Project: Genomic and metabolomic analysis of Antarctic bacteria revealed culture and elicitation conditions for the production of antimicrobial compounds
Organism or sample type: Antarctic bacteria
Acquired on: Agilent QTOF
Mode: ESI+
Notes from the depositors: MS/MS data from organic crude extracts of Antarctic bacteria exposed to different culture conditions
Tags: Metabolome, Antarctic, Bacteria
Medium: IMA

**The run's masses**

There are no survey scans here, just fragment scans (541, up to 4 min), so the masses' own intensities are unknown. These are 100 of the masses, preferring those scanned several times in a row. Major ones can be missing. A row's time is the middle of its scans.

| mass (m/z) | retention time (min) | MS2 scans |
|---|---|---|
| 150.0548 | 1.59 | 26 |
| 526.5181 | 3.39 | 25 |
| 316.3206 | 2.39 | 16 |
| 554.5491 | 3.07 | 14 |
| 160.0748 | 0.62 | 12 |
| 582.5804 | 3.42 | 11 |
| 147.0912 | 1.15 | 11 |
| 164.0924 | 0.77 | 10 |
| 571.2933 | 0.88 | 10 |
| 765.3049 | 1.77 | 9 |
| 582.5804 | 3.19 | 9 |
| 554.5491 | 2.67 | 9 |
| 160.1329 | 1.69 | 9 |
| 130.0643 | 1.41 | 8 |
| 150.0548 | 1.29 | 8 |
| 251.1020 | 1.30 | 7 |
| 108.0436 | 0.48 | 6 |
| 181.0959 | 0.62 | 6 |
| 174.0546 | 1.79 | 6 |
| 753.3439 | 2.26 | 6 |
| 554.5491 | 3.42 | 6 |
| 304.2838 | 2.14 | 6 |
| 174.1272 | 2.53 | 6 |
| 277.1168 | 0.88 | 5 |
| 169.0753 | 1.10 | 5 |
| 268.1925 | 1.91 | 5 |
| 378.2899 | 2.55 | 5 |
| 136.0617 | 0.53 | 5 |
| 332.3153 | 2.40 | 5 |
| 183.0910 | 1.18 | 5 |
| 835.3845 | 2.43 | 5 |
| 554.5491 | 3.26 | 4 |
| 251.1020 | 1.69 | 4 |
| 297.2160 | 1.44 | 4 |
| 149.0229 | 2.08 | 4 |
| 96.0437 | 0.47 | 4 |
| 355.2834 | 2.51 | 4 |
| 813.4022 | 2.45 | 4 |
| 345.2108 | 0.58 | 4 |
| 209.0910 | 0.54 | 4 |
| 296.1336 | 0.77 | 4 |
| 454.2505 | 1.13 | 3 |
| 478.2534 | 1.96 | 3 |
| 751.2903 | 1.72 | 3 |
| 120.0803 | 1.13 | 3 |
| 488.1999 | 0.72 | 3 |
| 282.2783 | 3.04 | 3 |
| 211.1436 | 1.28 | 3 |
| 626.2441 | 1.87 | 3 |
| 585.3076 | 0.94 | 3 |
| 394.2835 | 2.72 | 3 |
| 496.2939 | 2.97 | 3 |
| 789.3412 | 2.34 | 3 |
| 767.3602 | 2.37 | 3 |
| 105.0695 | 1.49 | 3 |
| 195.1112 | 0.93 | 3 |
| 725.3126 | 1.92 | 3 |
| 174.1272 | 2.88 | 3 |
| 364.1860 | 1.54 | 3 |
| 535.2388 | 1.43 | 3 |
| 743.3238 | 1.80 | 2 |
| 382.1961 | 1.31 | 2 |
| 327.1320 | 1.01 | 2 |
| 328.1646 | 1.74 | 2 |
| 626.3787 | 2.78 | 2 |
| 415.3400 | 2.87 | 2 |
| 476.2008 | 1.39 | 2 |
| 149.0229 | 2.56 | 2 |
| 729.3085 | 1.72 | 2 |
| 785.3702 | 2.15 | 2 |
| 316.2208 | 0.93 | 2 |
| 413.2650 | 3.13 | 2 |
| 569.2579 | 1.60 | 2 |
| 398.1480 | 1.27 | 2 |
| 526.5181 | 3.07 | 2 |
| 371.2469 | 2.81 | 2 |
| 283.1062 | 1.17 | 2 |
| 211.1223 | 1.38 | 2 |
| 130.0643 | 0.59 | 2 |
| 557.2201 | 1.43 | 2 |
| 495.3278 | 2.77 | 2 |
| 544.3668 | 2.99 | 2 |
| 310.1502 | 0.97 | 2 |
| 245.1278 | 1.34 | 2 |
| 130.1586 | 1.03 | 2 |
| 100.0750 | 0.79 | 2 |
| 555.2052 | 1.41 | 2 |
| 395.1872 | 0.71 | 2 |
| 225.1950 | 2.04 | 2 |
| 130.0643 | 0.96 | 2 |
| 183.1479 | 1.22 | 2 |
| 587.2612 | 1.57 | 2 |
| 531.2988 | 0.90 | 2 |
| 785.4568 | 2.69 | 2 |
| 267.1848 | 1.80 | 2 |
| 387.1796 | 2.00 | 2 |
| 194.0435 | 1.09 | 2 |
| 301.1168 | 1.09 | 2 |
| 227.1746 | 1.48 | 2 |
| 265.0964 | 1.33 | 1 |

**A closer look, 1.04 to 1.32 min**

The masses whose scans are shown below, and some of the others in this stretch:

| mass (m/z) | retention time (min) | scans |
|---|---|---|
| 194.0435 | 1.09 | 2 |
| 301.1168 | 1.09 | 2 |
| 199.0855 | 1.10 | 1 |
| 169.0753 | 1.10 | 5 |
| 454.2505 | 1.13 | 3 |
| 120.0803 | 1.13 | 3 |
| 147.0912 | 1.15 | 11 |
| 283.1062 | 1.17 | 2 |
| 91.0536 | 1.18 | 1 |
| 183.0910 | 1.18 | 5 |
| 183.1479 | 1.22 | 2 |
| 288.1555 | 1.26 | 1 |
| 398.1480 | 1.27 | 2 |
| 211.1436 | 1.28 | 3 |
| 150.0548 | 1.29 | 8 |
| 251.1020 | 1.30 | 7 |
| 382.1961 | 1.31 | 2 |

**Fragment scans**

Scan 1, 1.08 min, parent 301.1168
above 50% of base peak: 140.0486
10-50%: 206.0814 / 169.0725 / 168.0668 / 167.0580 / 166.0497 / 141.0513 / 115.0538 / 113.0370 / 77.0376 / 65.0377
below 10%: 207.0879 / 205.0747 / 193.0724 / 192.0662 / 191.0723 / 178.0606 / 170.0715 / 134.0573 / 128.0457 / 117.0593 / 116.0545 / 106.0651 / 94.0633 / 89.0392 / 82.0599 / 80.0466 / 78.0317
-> Likely formula C16H16N2O4 ([M+H]+, ion C16H17N2O4+). Likely class: Harmala alkaloids.
Ranked candidates for C16H16N2O4 [M+H]+: 47% 3,4,5-trihydroxy-1-(9H-pyrido[3,4-b]indol-1-yl)pentan-1-one, O=C(CC(O)C(O)CO)c1nccc2c1[nH]c1ccccc12; 3% O=C(c1nccc2c1[nH]c1ccccc12)C(O)CC(O)CO (in silico); 50% not listed
Peak formulas, by exact mass: 206.0814: C11H12NO3+ (C5H5NO lost); 205.0747: C14H9N2+; 192.0662: C10H10NO3+; 166.0497: C8H8NO3+; 140.0486: C10H6N+; 115.0538: C9H7+; 113.0370: C9H5+; 106.0651: C7H8N+; 89.0392: C7H5+; 77.0376: C6H5+; 65.0377: C5H5+

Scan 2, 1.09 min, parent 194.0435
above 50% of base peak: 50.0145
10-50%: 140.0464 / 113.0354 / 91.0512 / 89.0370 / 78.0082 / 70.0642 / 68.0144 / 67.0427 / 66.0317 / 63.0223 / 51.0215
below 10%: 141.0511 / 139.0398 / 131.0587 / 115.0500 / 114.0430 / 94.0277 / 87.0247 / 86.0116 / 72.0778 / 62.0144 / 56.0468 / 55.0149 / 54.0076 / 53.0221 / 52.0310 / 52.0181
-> Level 4: C9H8NO4+.
Peak formulas, by exact mass: 139.0398: C7H7O3+ (C2HNO lost); 94.0277: C5H4NO+; 89.0370: C7H5+; 68.0144: C3H2NO+; 63.0223: C5H3+; 51.0215: C4H3+

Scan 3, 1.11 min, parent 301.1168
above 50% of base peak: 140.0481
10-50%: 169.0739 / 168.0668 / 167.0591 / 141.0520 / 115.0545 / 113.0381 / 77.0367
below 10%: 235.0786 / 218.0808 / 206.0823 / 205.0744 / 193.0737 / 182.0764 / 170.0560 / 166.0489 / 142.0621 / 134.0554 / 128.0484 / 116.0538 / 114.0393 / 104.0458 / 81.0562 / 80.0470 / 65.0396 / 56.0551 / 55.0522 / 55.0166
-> Likely formula C16H16N2O4 ([M+H]+, ion C16H17N2O4+). Likely class: Harmala alkaloids.
Ranked candidates for C16H16N2O4 [M+H]+: 47% 3,4,5-trihydroxy-1-(9H-pyrido[3,4-b]indol-1-yl)pentan-1-one, O=C(CC(O)C(O)CO)c1nccc2c1[nH]c1ccccc12; 3% O=C(c1nccc2c1[nH]c1ccccc12)C(O)CC(O)CO (in silico); 50% not listed
Peak formulas, by exact mass: 206.0823: C11H12NO3+ (C5H5NO lost); 205.0744: C14H9N2+; 193.0737: C13H9N2+; 169.0739: C11H9N2+; 167.0591: C11H7N2+; 166.0489: C8H8NO3+; 140.0481: C10H6N+; 128.0484: C9H6N+; 115.0545: C9H7+; 113.0381: C9H5+; 77.0367: C6H5+; 65.0396: C5H5+

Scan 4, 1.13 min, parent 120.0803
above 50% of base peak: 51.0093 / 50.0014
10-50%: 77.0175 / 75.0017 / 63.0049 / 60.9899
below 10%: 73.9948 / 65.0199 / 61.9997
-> Composition C8H10N+; not identified further.
Peak formulas, by exact mass: 50.0014: C3N+ (C5H10 lost)

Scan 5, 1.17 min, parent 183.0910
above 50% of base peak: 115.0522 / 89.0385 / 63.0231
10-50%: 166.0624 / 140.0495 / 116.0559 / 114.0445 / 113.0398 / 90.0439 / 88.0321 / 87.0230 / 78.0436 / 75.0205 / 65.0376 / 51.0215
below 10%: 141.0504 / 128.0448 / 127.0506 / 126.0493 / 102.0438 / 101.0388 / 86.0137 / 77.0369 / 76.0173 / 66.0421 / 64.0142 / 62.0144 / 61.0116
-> Tentatively Harman, Cc1nccc2c1[nH]c1ccccc12 (C12H10N2, [M+H]+).
Ranked candidates for C12H10N2 [M+H]+: 53% Harman, Cc1nccc2c1[nH]c1ccccc12; 3% Marinoquinoline A, Cc1nc2ccccc2c2cc[nH]c12; 44% not listed
Peak formulas, by exact mass: 140.0495: C10H6N+ (C2H5N lost); 115.0522: C9H7+ (C3H4N2 lost); 113.0398: C9H5+ (C3H6N2 lost); 101.0388: C8H5+ (C4H6N2 lost); 89.0385: C7H5+ (C5H6N2 lost); 77.0369: C6H5+; 65.0376: C5H5+; 63.0231: C5H3+; 51.0215: C4H3+

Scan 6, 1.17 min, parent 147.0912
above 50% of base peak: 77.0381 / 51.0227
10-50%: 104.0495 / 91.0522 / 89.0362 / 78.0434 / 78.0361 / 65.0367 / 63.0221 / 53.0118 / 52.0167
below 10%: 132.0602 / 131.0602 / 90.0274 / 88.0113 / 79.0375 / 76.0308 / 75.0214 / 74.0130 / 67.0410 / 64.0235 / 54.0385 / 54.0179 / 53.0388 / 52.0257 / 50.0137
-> Likely Dimethylbenzimidazole, Cc1cc2nc[nH]c2cc1C (C9H10N2, [M+H]+).
Ranked candidates for C9H10N2 [M+H]+: 71% Dimethylbenzimidazole, Cc1cc2nc[nH]c2cc1C; 29% not listed
Peak formulas, by exact mass: 104.0495: C7H6N+ (C2H5N lost); 77.0381: C6H5+ phenyl; 63.0221: C5H3+ (C4H8N2 lost); 53.0388: C4H5+ (C5H6N2 lost); 53.0118: C2HN2+ (C7H10 lost); 52.0167: C3H2N+ (C6H9N lost); 51.0227: C4H3+ (C5H8N2 lost)

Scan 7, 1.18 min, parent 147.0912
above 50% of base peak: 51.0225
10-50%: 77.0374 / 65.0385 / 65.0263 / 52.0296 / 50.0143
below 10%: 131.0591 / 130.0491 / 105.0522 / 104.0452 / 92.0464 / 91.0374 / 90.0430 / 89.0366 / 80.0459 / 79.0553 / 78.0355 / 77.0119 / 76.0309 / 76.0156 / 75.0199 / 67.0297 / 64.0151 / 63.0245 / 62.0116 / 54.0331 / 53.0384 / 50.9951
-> Likely Dimethylbenzimidazole, Cc1cc2nc[nH]c2cc1C (C9H10N2, [M+H]+).
Ranked candidates for C9H10N2 [M+H]+: 71% Dimethylbenzimidazole, Cc1cc2nc[nH]c2cc1C; 29% not listed
Peak formulas, by exact mass: 131.0591: C8H7N2+ (CH4 lost); 89.0366: C7H5+ (C2H6N2 lost); 79.0553: C6H7+ (C3H4N2 lost); 77.0374: C6H5+ phenyl; 67.0297: C3H3N2+ (C6H8 lost); 65.0385: C5H5+ (C4H6N2 lost); 54.0331: C3H4N+ (C6H7N lost); 53.0384: C4H5+ (C5H6N2 lost); 51.0225: C4H3+ (C5H8N2 lost)

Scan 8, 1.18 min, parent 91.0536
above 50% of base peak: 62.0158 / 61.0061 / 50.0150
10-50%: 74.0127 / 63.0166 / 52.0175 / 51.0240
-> Tentative composition C7H7+.
Peak formulas, by exact mass: 51.0240: C4H3+ (C3H4 lost)

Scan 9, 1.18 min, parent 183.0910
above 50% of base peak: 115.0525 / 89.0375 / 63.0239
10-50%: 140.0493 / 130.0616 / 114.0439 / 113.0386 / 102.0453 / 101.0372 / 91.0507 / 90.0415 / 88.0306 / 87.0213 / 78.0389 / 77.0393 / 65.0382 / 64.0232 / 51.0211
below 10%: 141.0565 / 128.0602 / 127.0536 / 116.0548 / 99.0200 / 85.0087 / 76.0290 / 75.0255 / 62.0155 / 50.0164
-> Tentatively Harman, Cc1nccc2c1[nH]c1ccccc12 (C12H10N2, [M+H]+).
Ranked candidates for C12H10N2 [M+H]+: 53% Harman, Cc1nccc2c1[nH]c1ccccc12; 3% Marinoquinoline A, Cc1nc2ccccc2c2cc[nH]c12; 44% not listed
Peak formulas, by exact mass: 140.0493: C10H6N+ (C2H5N lost); 127.0536: C10H7+ (C2H4N2 lost); 115.0525: C9H7+ (C3H4N2 lost); 113.0386: C9H5+ (C3H6N2 lost); 101.0372: C8H5+ (C4H6N2 lost); 89.0375: C7H5+ (C5H6N2 lost); 77.0393: C6H5+; 65.0382: C5H5+; 63.0239: C5H3+; 51.0211: C4H3+

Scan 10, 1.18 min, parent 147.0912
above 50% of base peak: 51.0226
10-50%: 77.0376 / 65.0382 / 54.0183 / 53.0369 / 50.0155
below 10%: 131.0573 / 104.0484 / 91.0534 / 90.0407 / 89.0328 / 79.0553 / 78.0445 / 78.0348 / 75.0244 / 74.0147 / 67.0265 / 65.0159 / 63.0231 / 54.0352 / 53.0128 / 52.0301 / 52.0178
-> Likely Dimethylbenzimidazole, Cc1cc2nc[nH]c2cc1C (C9H10N2, [M+H]+).
Ranked candidates for C9H10N2 [M+H]+: 71% Dimethylbenzimidazole, Cc1cc2nc[nH]c2cc1C; 29% not listed
Peak formulas, by exact mass: 104.0484: C7H6N+ (C2H5N lost); 91.0534: C7H7+ (C2H4N2 lost); 78.0348: C5H4N+ (C4H7N lost); 77.0376: C6H5+ phenyl; 65.0382: C5H5+ (C4H6N2 lost); 53.0369: C4H5+ (C5H6N2 lost); 53.0128: C2HN2+ (C7H10 lost); 51.0226: C4H3+ (C5H8N2 lost)

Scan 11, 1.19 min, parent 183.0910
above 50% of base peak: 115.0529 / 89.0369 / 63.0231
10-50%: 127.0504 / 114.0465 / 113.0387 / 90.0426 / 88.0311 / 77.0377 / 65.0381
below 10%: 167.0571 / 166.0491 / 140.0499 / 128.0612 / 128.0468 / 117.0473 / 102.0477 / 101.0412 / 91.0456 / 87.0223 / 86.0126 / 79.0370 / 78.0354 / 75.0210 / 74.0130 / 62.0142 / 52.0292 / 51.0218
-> Tentatively Harman, Cc1nccc2c1[nH]c1ccccc12 (C12H10N2, [M+H]+).
Ranked candidates for C12H10N2 [M+H]+: 53% Harman, Cc1nccc2c1[nH]c1ccccc12; 3% Marinoquinoline A, Cc1nc2ccccc2c2cc[nH]c12; 44% not listed
Peak formulas, by exact mass: 140.0499: C10H6N+ (C2H5N lost); 115.0529: C9H7+ (C3H4N2 lost); 113.0387: C9H5+ (C3H6N2 lost); 89.0369: C7H5+ (C5H6N2 lost); 77.0377: C6H5+; 65.0381: C5H5+; 63.0231: C5H3+; 51.0218: C4H3+

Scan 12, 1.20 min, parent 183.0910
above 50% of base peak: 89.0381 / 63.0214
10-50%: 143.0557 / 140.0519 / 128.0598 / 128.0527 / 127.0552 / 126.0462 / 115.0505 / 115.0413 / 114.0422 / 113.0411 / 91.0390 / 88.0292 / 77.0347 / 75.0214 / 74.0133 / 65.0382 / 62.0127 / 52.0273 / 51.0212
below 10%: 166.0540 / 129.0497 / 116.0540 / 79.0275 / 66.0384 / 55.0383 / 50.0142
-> Tentatively Harman, Cc1nccc2c1[nH]c1ccccc12 (C12H10N2, [M+H]+).
Ranked candidates for C12H10N2 [M+H]+: 52% Harman, Cc1nccc2c1[nH]c1ccccc12; 3% Marinoquinoline A, Cc1nc2ccccc2c2cc[nH]c12; 45% not listed
Peak formulas, by exact mass: 127.0552: C10H7+ (C2H4N2 lost); 89.0381: C7H5+ (C5H6N2 lost); 79.0275: C4H3N2+; 65.0382: C5H5+; 63.0214: C5H3+; 51.0212: C4H3+

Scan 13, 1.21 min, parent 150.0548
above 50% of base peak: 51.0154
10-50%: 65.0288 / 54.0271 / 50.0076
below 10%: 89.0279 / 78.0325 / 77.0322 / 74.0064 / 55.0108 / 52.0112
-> Tentative composition C8H8NO2+. Much of the strong signal is not assigned to this ion.

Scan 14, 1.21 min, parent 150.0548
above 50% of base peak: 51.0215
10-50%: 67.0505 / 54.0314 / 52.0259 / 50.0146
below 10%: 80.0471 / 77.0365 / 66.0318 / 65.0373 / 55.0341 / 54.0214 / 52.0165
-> Tentative formulas, best first: C8H8NO2+ 0.90. Assuming C8H8NO2+: assigned product ions: 52.0165 C3H2N+, 51.0215 C4H3+.

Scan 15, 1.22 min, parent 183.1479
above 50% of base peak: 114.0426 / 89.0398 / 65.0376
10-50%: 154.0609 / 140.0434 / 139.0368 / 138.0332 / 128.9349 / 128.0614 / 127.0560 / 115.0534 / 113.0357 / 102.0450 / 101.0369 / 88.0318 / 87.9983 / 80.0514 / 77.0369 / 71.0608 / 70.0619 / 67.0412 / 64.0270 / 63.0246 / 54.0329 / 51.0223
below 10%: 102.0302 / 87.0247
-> Tentative composition C10H19N2O+. This scan alone may not settle the call. Much of the strong signal is not assigned to this ion.

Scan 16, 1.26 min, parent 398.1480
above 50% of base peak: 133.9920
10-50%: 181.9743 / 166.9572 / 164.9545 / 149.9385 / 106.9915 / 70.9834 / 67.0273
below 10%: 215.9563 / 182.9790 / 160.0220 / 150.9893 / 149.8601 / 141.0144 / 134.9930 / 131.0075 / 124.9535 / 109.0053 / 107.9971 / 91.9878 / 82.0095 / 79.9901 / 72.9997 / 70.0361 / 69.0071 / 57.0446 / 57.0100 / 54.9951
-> Likely formula C16H23N5O5S ([M+H]+, ion C16H24N5O5S+). Likely class: Purine nucleosides. This scan alone may not settle the call.
Ranked candidates for C16H23N5O5S [M+H]+: 10% 2-Methylthioribosyl-trans-zeatin, CSc1nc(NCC=C(C)CO)c2ncn(C3OC(CO)C(O)C3O)c2n1; 3% C=C(C)CC(O)Nc1nc(SC)nc2c1ncn2C1OC(CO)C(O)C1O; 87% not listed
Peak formulas, by exact mass: 69.0071: C2HN2O+; 67.0273: C3H3N2+

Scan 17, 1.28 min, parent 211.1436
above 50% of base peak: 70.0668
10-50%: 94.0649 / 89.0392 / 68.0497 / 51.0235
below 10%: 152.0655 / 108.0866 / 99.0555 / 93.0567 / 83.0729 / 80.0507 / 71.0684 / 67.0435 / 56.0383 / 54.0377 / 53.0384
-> Likely formula C11H18N2O2 ([M+H]+, ion C11H19N2O2+). Much of the strong signal is not assigned to this ion.

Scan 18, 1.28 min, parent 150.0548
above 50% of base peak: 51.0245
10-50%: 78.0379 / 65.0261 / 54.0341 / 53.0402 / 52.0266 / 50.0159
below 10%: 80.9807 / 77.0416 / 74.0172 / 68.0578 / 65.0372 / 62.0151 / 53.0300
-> Composition C8H8NO2+; not identified further. This scan alone may not settle the call. Much of the strong signal is not assigned to this ion.

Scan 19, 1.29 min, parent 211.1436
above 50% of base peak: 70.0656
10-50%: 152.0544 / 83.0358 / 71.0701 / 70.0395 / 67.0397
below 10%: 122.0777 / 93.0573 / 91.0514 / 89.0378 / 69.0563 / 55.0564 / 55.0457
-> Likely formula C11H18N2O2 ([M+H]+, ion C11H19N2O2+).
Ranked candidates for C11H18N2O2 [M+H]+: 21% Cyclo(proline-leucine), CC(C)CC1NC(=O)C2CCCN2C1=O; 79% not listed
Peak formulas, by exact mass: 91.0514: C2H7N2O2+; 89.0378: C7H5+; 70.0656: C4H8N+

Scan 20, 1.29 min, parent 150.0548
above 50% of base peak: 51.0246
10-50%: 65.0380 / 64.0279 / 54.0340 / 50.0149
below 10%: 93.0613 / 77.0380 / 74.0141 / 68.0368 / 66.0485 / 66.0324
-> Likely formula C8H7NO2 ([M+H]+, ion C8H8NO2+).
Peak formulas, by exact mass: 77.0380: C6H5+ (C2H3NO2 lost); 66.0324: C4H4N+ (C4H4O2 lost); 65.0380: C5H5+ (C3H3NO2 lost); 54.0340: C3H4N+ (C5H4O2 lost)

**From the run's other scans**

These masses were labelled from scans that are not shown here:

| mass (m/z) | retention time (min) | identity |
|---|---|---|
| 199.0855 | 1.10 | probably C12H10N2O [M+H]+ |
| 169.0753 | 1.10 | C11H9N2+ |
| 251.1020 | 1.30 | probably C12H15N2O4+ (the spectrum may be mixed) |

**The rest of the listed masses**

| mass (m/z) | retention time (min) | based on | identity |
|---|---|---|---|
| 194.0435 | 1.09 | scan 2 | C9H8NO4+ |
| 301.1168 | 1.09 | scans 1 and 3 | probably C16H16N2O4 [M+H]+ |
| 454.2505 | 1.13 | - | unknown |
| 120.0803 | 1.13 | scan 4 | C8H10N+ |
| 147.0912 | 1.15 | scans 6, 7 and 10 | likely Dimethylbenzimidazole, C9H10N2 [M+H]+ |
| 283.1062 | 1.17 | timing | probably [M+H-H2O]+ of the molecule that gives 301.1168 (C16H16N2O4) |
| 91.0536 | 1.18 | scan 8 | tentatively C7H7+ |
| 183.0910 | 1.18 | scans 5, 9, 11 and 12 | tentatively Harman, C12H10N2 [M+H]+ |
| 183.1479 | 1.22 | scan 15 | tentatively C10H19N2O+ (the spectrum may be mixed) |
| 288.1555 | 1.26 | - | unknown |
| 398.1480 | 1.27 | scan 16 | probably C16H23N5O5S [M+H]+ |
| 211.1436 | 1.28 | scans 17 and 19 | probably C11H18N2O2 [M+H]+ (the spectrum may be mixed) |
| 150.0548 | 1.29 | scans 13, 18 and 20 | probably C8H7NO2 [M+H]+ |
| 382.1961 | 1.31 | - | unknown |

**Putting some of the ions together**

- At 1.09 min, 2 masses probably come from one molecule, C16H16N2O4: 301.1168 [M+H]+ and 283.1062 [M+H-H2O]+.